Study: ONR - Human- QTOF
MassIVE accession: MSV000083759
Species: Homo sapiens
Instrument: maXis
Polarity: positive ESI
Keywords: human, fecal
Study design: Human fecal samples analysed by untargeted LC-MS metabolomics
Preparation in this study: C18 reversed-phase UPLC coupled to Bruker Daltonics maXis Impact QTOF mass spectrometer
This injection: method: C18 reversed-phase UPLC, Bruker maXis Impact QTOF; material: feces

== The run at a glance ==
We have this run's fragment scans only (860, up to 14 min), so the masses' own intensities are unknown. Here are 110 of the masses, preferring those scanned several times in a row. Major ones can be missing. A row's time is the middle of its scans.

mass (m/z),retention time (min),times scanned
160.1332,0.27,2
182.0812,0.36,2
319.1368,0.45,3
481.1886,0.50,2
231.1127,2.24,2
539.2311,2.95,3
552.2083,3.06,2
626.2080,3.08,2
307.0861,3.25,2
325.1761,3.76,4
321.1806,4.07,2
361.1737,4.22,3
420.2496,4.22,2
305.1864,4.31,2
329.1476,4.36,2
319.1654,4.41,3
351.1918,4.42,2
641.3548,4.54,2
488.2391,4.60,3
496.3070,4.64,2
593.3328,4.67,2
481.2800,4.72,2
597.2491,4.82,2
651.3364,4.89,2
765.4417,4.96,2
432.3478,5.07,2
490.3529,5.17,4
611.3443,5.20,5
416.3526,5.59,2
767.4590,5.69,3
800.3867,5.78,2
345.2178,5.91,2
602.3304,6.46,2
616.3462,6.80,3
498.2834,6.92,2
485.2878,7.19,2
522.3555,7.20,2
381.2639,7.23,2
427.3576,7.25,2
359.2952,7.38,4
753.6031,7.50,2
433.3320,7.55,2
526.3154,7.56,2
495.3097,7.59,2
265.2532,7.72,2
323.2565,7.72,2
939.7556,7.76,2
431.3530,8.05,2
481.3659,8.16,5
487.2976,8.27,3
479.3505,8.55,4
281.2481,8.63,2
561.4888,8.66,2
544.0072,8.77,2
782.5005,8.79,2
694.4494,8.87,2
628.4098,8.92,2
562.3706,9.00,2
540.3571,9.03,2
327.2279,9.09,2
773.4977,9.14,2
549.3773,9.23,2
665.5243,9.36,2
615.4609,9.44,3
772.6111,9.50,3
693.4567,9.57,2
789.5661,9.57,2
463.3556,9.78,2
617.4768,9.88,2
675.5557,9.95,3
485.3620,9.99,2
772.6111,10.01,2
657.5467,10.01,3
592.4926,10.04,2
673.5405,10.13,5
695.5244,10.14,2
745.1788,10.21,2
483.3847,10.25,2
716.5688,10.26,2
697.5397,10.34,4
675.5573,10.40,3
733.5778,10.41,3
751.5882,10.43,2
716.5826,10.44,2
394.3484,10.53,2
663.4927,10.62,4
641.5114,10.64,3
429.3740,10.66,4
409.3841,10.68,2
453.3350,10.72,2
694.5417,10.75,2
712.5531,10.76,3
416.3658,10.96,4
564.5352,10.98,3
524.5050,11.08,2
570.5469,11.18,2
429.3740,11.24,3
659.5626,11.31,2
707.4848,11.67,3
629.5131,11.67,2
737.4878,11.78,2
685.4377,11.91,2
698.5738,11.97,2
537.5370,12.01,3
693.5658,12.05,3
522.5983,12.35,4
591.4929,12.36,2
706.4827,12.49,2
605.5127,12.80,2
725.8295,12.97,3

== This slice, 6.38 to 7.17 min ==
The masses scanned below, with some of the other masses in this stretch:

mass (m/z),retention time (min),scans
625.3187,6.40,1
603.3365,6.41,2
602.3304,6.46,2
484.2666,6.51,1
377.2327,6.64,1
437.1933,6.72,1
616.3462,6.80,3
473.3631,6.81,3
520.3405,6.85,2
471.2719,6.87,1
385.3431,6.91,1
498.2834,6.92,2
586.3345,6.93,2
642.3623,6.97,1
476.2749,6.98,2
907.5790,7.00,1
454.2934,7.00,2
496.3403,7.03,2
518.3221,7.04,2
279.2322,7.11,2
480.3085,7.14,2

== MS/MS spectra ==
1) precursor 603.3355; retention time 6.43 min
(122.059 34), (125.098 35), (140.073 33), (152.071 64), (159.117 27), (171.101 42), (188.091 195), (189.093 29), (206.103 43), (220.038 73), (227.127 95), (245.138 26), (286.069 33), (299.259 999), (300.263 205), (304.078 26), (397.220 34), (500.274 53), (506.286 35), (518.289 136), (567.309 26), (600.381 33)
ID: Tentative composition C30H51O12+.
Peak formulas, by exact mass:
- 227.127: C12H19O4+
- 299.259: C18H35O3+
- 518.289: C29H42O8+•

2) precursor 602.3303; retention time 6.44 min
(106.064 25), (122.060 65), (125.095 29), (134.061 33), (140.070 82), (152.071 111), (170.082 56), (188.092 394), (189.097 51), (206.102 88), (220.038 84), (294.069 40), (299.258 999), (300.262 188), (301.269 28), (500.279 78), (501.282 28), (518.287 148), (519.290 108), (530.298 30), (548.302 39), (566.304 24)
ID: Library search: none. Formula: undetermined. Small ions: 170.082 C8H12NO3+, 152.071 C8H10NO2+.

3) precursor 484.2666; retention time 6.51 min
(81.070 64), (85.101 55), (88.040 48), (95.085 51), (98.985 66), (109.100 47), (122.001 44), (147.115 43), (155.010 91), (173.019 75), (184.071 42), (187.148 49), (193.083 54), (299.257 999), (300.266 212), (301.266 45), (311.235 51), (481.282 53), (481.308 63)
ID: The ion is C21H43NO9P+. (p = 1.00).
Peak formulas, by exact mass:
- 81.070: C6H9+
- 85.101: C6H13+
- 88.040: C3H6NO2+
- 95.085: C7H11+
- 98.985: H4O4P+
- 122.001: C2H5NO3P+
- 155.010: C3H8O5P+
- 187.148: C14H19+
- 299.257: C18H35O3+
- 311.235: C15H36O4P+

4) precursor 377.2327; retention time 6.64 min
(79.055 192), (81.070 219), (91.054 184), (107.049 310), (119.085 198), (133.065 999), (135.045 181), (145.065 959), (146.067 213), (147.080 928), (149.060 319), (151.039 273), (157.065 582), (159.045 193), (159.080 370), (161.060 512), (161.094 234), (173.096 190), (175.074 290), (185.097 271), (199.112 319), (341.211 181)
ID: C22H33O5+; most likely C22H32O5 as [M+H]+. No structure assigned. (p = 0.92).
Ranked candidates for C22H32O5 [M+H]+:
- O=C(O)CCCCCC=CCCCCCCCc1cccc(O)c1C(=O)O (in silico) (0.06)
- CCCC(C=CC=CCCCCCCCc1cccc(O)c1C(=O)O)OO (0.04)
- none of these (0.90)
Peak formulas, by exact mass:
- 79.055: C6H7+
- 81.070: C6H9+
- 91.054: C7H7+
- 107.049: C7H7O+
- 119.085: C9H11+
- 133.065: C9H9O+
- 135.045: C8H7O2+
- 145.065: C10H9O+
- 147.080: C10H11O+
- 149.060: C9H9O2+
- 151.039: C8H7O3+
- 157.065: C11H9O+
- 159.045: C10H7O2+
- 159.080: C11H11O+
- 161.060: C10H9O2+
- 173.096: C12H13O+
- 185.097: C13H13O+
- 199.112: C14H15O+
- 341.211: C22H29O3+ (loss of 2 H2O)

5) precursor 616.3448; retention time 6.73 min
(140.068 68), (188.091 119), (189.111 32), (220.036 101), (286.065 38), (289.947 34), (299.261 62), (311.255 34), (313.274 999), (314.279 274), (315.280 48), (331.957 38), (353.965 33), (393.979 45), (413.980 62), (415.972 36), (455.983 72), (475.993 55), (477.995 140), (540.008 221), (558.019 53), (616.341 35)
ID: The ion is C27H55NO12P+. (p = 0.96). Class: Glycerophospholipids.
Peak formulas, by exact mass:
- 220.036: C11H8O5+•
- 313.274: C19H37O3+
- 616.341: C27H55NO12P+ precursor

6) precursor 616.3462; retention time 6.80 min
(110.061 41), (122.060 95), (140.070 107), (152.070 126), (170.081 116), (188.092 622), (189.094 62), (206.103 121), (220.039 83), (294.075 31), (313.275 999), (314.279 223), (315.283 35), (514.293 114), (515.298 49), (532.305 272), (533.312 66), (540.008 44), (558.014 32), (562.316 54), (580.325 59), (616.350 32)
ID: C27H55NO12P+; most likely C27H54NO12P as [M+H]+. No structure assigned. (p = 0.91). Class: Glycerophospholipids.
Ranked candidates for C27H54NO12P [M+H]+:
- CCCCCCCCCCCCCCCC(=O)OCC(O)COP(=O)(O)OCCNCC1(O)OCC(O)C(O)C1O (0.41)
- CCCCCCCCCCCCCCCC(=O)OC(CO)COP(=O)(O)OCCNCC1(O)OCC(O)C(O)C1O (0.13)
- none of these (0.46)
Peak formulas, by exact mass:
- 122.060: C7H8NO+
- 140.070: C7H10NO2+
- 152.070: C8H10NO2+
- 170.081: C8H12NO3+
- 188.092: C8H14NO4+
- 206.103: C8H16NO5+
- 313.275: C19H37O3+
- 514.293: C26H45NO7P+
- 532.305: C26H47NO8P+
- 562.316: C27H49NO9P+ (loss of 3 H2O)
- 580.325: C27H51NO10P+ (loss of 2 H2O)
- 616.350: C27H55NO12P+ precursor

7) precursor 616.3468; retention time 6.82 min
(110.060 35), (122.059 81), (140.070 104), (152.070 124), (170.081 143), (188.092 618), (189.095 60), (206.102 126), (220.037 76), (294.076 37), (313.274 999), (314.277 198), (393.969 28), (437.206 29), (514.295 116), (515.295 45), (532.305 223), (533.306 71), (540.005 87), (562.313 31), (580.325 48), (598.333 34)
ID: C27H55NO12P+; most likely C27H54NO12P as [M+H]+. No structure assigned. (p = 0.91). Class: Glycerophospholipids.
Ranked candidates for C27H54NO12P [M+H]+:
- CCCCCCCCCCCCCCCC(=O)OCC(O)COP(=O)(O)OCCNCC1(O)OCC(O)C(O)C1O (0.41)
- CCCCCCCCCCCCCCCC(=O)OC(CO)COP(=O)(O)OCCNCC1(O)OCC(O)C(O)C1O (0.13)
- none of these (0.46)
Peak formulas, by exact mass:
- 122.059: C7H8NO+
- 140.070: C7H10NO2+
- 152.070: C8H10NO2+
- 170.081: C8H12NO3+
- 188.092: C8H14NO4+
- 206.102: C8H16NO5+
- 220.037: C7H11NO5P+
- 313.274: C19H37O3+
- 514.295: C26H45NO7P+
- 532.305: C26H47NO8P+
- 580.325: C27H51NO10P+ (loss of 2 H2O)

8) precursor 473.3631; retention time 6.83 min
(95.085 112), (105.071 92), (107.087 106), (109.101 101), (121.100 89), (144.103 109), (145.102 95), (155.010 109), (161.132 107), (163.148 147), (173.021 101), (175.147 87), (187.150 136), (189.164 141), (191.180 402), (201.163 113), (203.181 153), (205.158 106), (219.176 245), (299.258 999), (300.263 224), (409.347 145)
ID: The ion is C30H49O4+. (p = 1.00). Class: Prenol lipids.
Ranked candidates for C30H48O4 [M+H]+:
- Maslinic acid, CC1(C)CCC2(C(=O)O)CCC3(C)C(=CCC4C5(C)CC(O)C(O)C(C)(C)C5CCC43C)C2C1 (0.07)
- Pomolic acid, CC1CCC2(C(=O)O)CCC3(C)C(=CCC4C5(C)CCC(O)C(C)(C)C5CCC43C)C2C1(C)O (0.06)
- Triptotriterpenic acid A, CC1(C(=O)O)CC(O)C2(C)CCC3(C)C(=CCC4C5(C)CCC(O)C(C)(C)C5CCC43C)C2C1 (0.05)
- Corosolic acid, CC1CCC2(C(=O)O)CCC3(C)C(=CCC4C5(C)CC(O)C(O)C(C)(C)C5CCC43C)C2C1C (0.03)
- none of these (0.79)
Peak formulas, by exact mass:
- 95.085: C7H11+
- 105.071: C8H9+
- 109.101: C8H13+
- 161.132: C12H17+
- 163.148: C12H19+
- 175.147: C13H19+
- 189.164: C14H21+
- 191.180: C14H23+
- 205.158: C14H21O+
- 219.176: C15H23O+
- 299.258: C18H35O3+
- 409.347: C29H45O+ (loss of CH2O2 + H2O)

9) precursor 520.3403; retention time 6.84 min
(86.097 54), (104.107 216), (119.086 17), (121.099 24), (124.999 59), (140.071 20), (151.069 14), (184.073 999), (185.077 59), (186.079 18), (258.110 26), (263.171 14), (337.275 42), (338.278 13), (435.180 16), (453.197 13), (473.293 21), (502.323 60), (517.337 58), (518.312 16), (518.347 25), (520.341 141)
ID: Lipid: LPC 18:2 (C26H50NO7P, [M+H]+).
Peak formulas, by exact mass:
- 86.097: C5H12N+
- 104.107: C5H14NO+
- 124.999: C2H6O4P+
- 184.073: C5H15NO4P+
- 337.275: C21H37O3+
- 520.341: C26H51NO7P+ precursor

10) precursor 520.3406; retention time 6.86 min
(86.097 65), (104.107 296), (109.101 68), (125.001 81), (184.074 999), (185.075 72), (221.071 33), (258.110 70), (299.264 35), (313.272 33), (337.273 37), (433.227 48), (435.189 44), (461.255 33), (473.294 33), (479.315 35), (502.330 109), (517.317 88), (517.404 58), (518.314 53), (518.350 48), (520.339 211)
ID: Fragments are those of a lysophosphatidylcholine. Mass fits LPC 18:2, C26H50NO7P, as [M+H]+.
Peak formulas, by exact mass:
- 86.097: C5H12N+
- 104.107: C5H14NO+
- 109.101: C8H13+
- 184.074: C5H15NO4P+
- 258.110: C8H21NO6P+
- 502.330: C26H49NO6P+ (loss of H2O)
- 520.339: C26H51NO7P+ precursor

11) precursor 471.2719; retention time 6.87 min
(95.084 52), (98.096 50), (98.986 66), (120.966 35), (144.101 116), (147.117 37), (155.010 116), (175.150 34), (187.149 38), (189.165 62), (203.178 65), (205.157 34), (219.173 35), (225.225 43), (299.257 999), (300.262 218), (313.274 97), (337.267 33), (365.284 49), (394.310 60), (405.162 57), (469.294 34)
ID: Likely the lipid LPG 15:0 (C21H43O9P, [M+H]+). (p = 0.76).
Peak formulas, by exact mass:
- 155.010: C3H8O5P+
- 299.257: C18H35O3+
- 313.274: C19H37O3+

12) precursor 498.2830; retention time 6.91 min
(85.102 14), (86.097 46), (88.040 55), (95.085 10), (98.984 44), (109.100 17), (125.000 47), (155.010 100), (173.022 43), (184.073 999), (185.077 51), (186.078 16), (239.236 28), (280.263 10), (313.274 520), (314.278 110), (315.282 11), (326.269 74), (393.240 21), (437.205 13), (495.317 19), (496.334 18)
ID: A weak lead: LPS 16:0, C22H44NO9P, [M+H]+. (p = 0.55).
Peak formulas, by exact mass:
- 86.097: C5H12N+
- 88.040: C3H6NO2+
- 98.984: H4O4P+
- 125.000: C2H6O4P+
- 155.010: C3H8O5P+
- 173.022: C3H10O6P+
- 184.073: C5H15NO4P+
- 313.274: C19H37O3+
- 326.269: C19H36NO3+

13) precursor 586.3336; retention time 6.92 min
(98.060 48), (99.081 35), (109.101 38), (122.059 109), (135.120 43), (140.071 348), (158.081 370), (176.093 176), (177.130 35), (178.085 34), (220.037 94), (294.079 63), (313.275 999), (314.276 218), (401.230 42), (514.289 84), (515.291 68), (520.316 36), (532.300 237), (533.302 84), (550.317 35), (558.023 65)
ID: C26H53NO11P+; most likely C26H52NO11P as [M+H]+. No structure assigned. (p = 0.77). Class: Glycerophospholipids.
Peak formulas, by exact mass:
- 98.060: C5H8NO+
- 140.071: C7H10NO2+
- 158.081: C7H12NO3+
- 220.037: C7H11NO5P+
- 313.275: C19H37O3+
- 401.230: C17H38O8P+

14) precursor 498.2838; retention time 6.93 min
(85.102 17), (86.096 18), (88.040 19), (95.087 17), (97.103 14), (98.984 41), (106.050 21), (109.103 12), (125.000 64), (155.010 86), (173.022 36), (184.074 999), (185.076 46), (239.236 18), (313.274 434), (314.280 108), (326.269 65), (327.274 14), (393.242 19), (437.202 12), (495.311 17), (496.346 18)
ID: A weak lead: LPS 16:0, C22H44NO9P, [M+H]+. (p = 0.55).
Peak formulas, by exact mass:
- 98.984: H4O4P+
- 125.000: C2H6O4P+
- 155.010: C3H8O5P+
- 184.074: C5H15NO4P+
- 313.274: C19H37O3+
- 326.269: C19H36NO3+

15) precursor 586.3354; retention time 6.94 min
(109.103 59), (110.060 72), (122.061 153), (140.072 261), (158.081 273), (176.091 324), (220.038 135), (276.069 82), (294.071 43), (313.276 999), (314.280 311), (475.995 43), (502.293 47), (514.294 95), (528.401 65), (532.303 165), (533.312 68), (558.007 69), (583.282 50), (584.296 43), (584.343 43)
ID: Tentative composition C26H53NO11P+. (p = 0.72).
Peak formulas, by exact mass:
- 110.060: C6H8NO+
- 122.061: C7H8NO+
- 158.081: C7H12NO3+
- 176.091: C7H14NO4+
- 313.276: C22H35N+•
- 502.293: C25H45NO7P+
- 514.294: C26H45NO7P+
- 532.303: C26H47NO8P+ (loss of 3 H2O)

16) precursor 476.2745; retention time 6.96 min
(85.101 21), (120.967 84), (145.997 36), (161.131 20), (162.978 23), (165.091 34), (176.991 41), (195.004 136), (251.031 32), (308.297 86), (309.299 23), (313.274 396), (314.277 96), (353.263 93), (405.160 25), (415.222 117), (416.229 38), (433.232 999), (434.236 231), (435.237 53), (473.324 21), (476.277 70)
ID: C21H44NO7P, [M+Na]+: LPE 16:0 or an isomer (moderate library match). Branching and the place of the chain on the backbone are not determined. Belongs to lysophosphatidylethanolamine.
Peak formulas, by exact mass:
- 145.997: C2H6NNaO3P+
- 195.004: C3H9NaO6P+
- 313.274: C19H37O3+
- 415.222: C19H37NaO6P+ (loss of C2H7NO)
- 433.232: C19H39NaO7P+ (loss of C2H5N)
- 476.277: C21H44NNaO7P+ precursor

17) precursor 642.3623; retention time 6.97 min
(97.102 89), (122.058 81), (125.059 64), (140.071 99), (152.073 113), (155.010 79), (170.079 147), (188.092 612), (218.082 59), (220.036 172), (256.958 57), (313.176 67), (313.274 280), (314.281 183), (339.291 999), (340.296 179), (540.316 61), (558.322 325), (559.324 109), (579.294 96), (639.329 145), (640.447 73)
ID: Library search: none. Formula: undetermined. Small ions: 140.071 C7H10NO2+, 97.102 C7H13+.

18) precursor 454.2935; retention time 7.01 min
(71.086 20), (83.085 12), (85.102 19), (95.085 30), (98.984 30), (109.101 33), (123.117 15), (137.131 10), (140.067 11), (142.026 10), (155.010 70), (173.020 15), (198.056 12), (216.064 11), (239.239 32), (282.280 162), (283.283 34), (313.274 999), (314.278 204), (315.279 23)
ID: Appears at about the same time as scan 16, and the two masses fit one molecule, C21H44NO7P, as [M+Na]+ there and [M+H]+ here. LPE 16:0, C21H44NO7P, [M+H]+; lysophosphatidylethanolamine by its class-specific fragments. The spectrum gives chain length, not branching or attachment site.
Peak formulas, by exact mass:
- 155.010: C3H8O5P+
- 282.280: C18H36NO+
- 313.274: C19H37O3+

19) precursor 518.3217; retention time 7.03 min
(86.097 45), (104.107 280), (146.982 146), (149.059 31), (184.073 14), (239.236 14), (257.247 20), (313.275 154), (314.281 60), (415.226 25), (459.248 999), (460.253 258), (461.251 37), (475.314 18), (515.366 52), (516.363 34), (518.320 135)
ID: Tentative: LPC 16:0 (C24H50NO7P, [M+Na]+). Belongs to lysophosphatidylcholine.
Peak formulas, by exact mass:
- 86.097: C5H12N+
- 104.107: C5H14NO+
- 146.982: C2H5NaO4P+
- 313.275: C19H37O3+
- 459.248: C21H41NaO7P+ (loss of C3H9N)
- 518.320: C24H50NNaO7P+ precursor

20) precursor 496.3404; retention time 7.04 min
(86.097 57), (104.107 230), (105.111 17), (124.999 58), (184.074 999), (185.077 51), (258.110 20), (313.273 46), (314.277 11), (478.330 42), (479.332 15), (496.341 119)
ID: Elutes with scan 19, and together they fit one molecule, C24H50NO7P, as [M+Na]+ there and [M+H]+ here. [M+H]+ of LPC 16:0, C24H50NO7P (rule-based lipid annotation).
Peak formulas, by exact mass:
- 86.097: C5H12N+
- 104.107: C5H14NO+
- 124.999: C2H6O4P+
- 184.074: C5H15NO4P+
- 313.273: C19H37O3+
- 478.330: C24H49NO6P+ (loss of H2O)
- 496.341: C24H51NO7P+ precursor

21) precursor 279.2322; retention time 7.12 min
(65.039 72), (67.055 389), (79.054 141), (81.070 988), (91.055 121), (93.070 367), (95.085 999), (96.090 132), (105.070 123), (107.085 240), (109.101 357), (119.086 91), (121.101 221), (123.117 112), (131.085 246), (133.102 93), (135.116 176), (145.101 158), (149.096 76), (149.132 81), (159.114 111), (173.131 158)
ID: The ion is C18H31O2+. (p = 1.00). Class: Fatty Acyls.
Peak formulas, by exact mass:
- 65.039: C5H5+
- 67.055: C5H7+
- 79.054: C6H7+
- 81.070: C6H9+
- 91.055: C7H7+
- 93.070: C7H9+
- 95.085: C7H11+
- 105.070: C8H9+
- 107.085: C8H11+
- 109.101: C8H13+
- 119.086: C9H11+
- 121.101: C9H13+
- 123.117: C9H15+
- 131.085: C10H11+
- 133.102: C10H13+
- 135.116: C10H15+
- 145.101: C11H13+
- 149.096: C10H13O+

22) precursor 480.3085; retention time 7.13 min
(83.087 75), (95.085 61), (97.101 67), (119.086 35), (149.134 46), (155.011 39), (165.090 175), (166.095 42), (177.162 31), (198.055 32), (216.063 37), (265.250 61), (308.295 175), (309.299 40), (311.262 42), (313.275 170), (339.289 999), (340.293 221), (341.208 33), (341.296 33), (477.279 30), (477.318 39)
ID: [M+H]+ of LPE 18:1, C23H46NO7P (rule-based lipid annotation). Double-bond position and branching are not determined.
Peak formulas, by exact mass:
- 83.087: C6H11+
- 95.085: C7H11+
- 97.101: C7H13+
- 308.295: C20H38NO+
- 313.275: C19H37O3+
- 339.289: C21H39O3+

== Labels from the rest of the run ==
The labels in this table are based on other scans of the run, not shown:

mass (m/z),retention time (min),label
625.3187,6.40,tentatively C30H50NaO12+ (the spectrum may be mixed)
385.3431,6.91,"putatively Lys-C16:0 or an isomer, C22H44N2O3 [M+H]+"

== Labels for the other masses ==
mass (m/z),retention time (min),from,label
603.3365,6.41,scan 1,tentatively C30H51O12+
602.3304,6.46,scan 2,unknown
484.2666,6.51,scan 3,C21H43NO9P+
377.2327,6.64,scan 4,probably C22H32O5 [M+H]+
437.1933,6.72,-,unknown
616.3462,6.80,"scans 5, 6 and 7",probably C27H54NO12P [M+H]+
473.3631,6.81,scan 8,C30H49O4+
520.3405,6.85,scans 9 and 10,"LPC 18:2, C26H50NO7P [M+H]+"
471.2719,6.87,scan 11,"likely LPG 15:0, C21H43O9P [M+H]+"
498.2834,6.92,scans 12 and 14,"tentatively LPS 16:0, C22H44NO9P [M+H]+"
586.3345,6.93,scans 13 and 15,probably C26H52NO11P [M+H]+
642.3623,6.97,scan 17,unknown
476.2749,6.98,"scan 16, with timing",probably [M+Na]+ of the molecule that gives 454.2934 (LPE 16:0)
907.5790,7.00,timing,probably [2M+H]+ of the molecule that gives 454.2934 (LPE 16:0)
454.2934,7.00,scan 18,"LPE 16:0, C21H44NO7P [M+H]+"
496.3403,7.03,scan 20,"LPC 16:0, C24H50NO7P [M+H]+"
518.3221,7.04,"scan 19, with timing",probably [M+Na]+ of the molecule that gives 496.3403 (LPC 16:0)
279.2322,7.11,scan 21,C18H31O2+
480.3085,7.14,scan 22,"LPE 18:1, C23H46NO7P [M+H]+"

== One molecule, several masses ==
- At 7.00 min, 3 masses probably come from one molecule, LPE 16:0 (C21H44NO7P): 454.2934 [M+H]+, 476.2749 [M+Na]+ and 907.5790 [2M+H]+.
- At 7.03 min, 2 masses probably come from one molecule, LPC 16:0 (C24H50NO7P): 496.3403 [M+H]+ and 518.3221 [M+Na]+.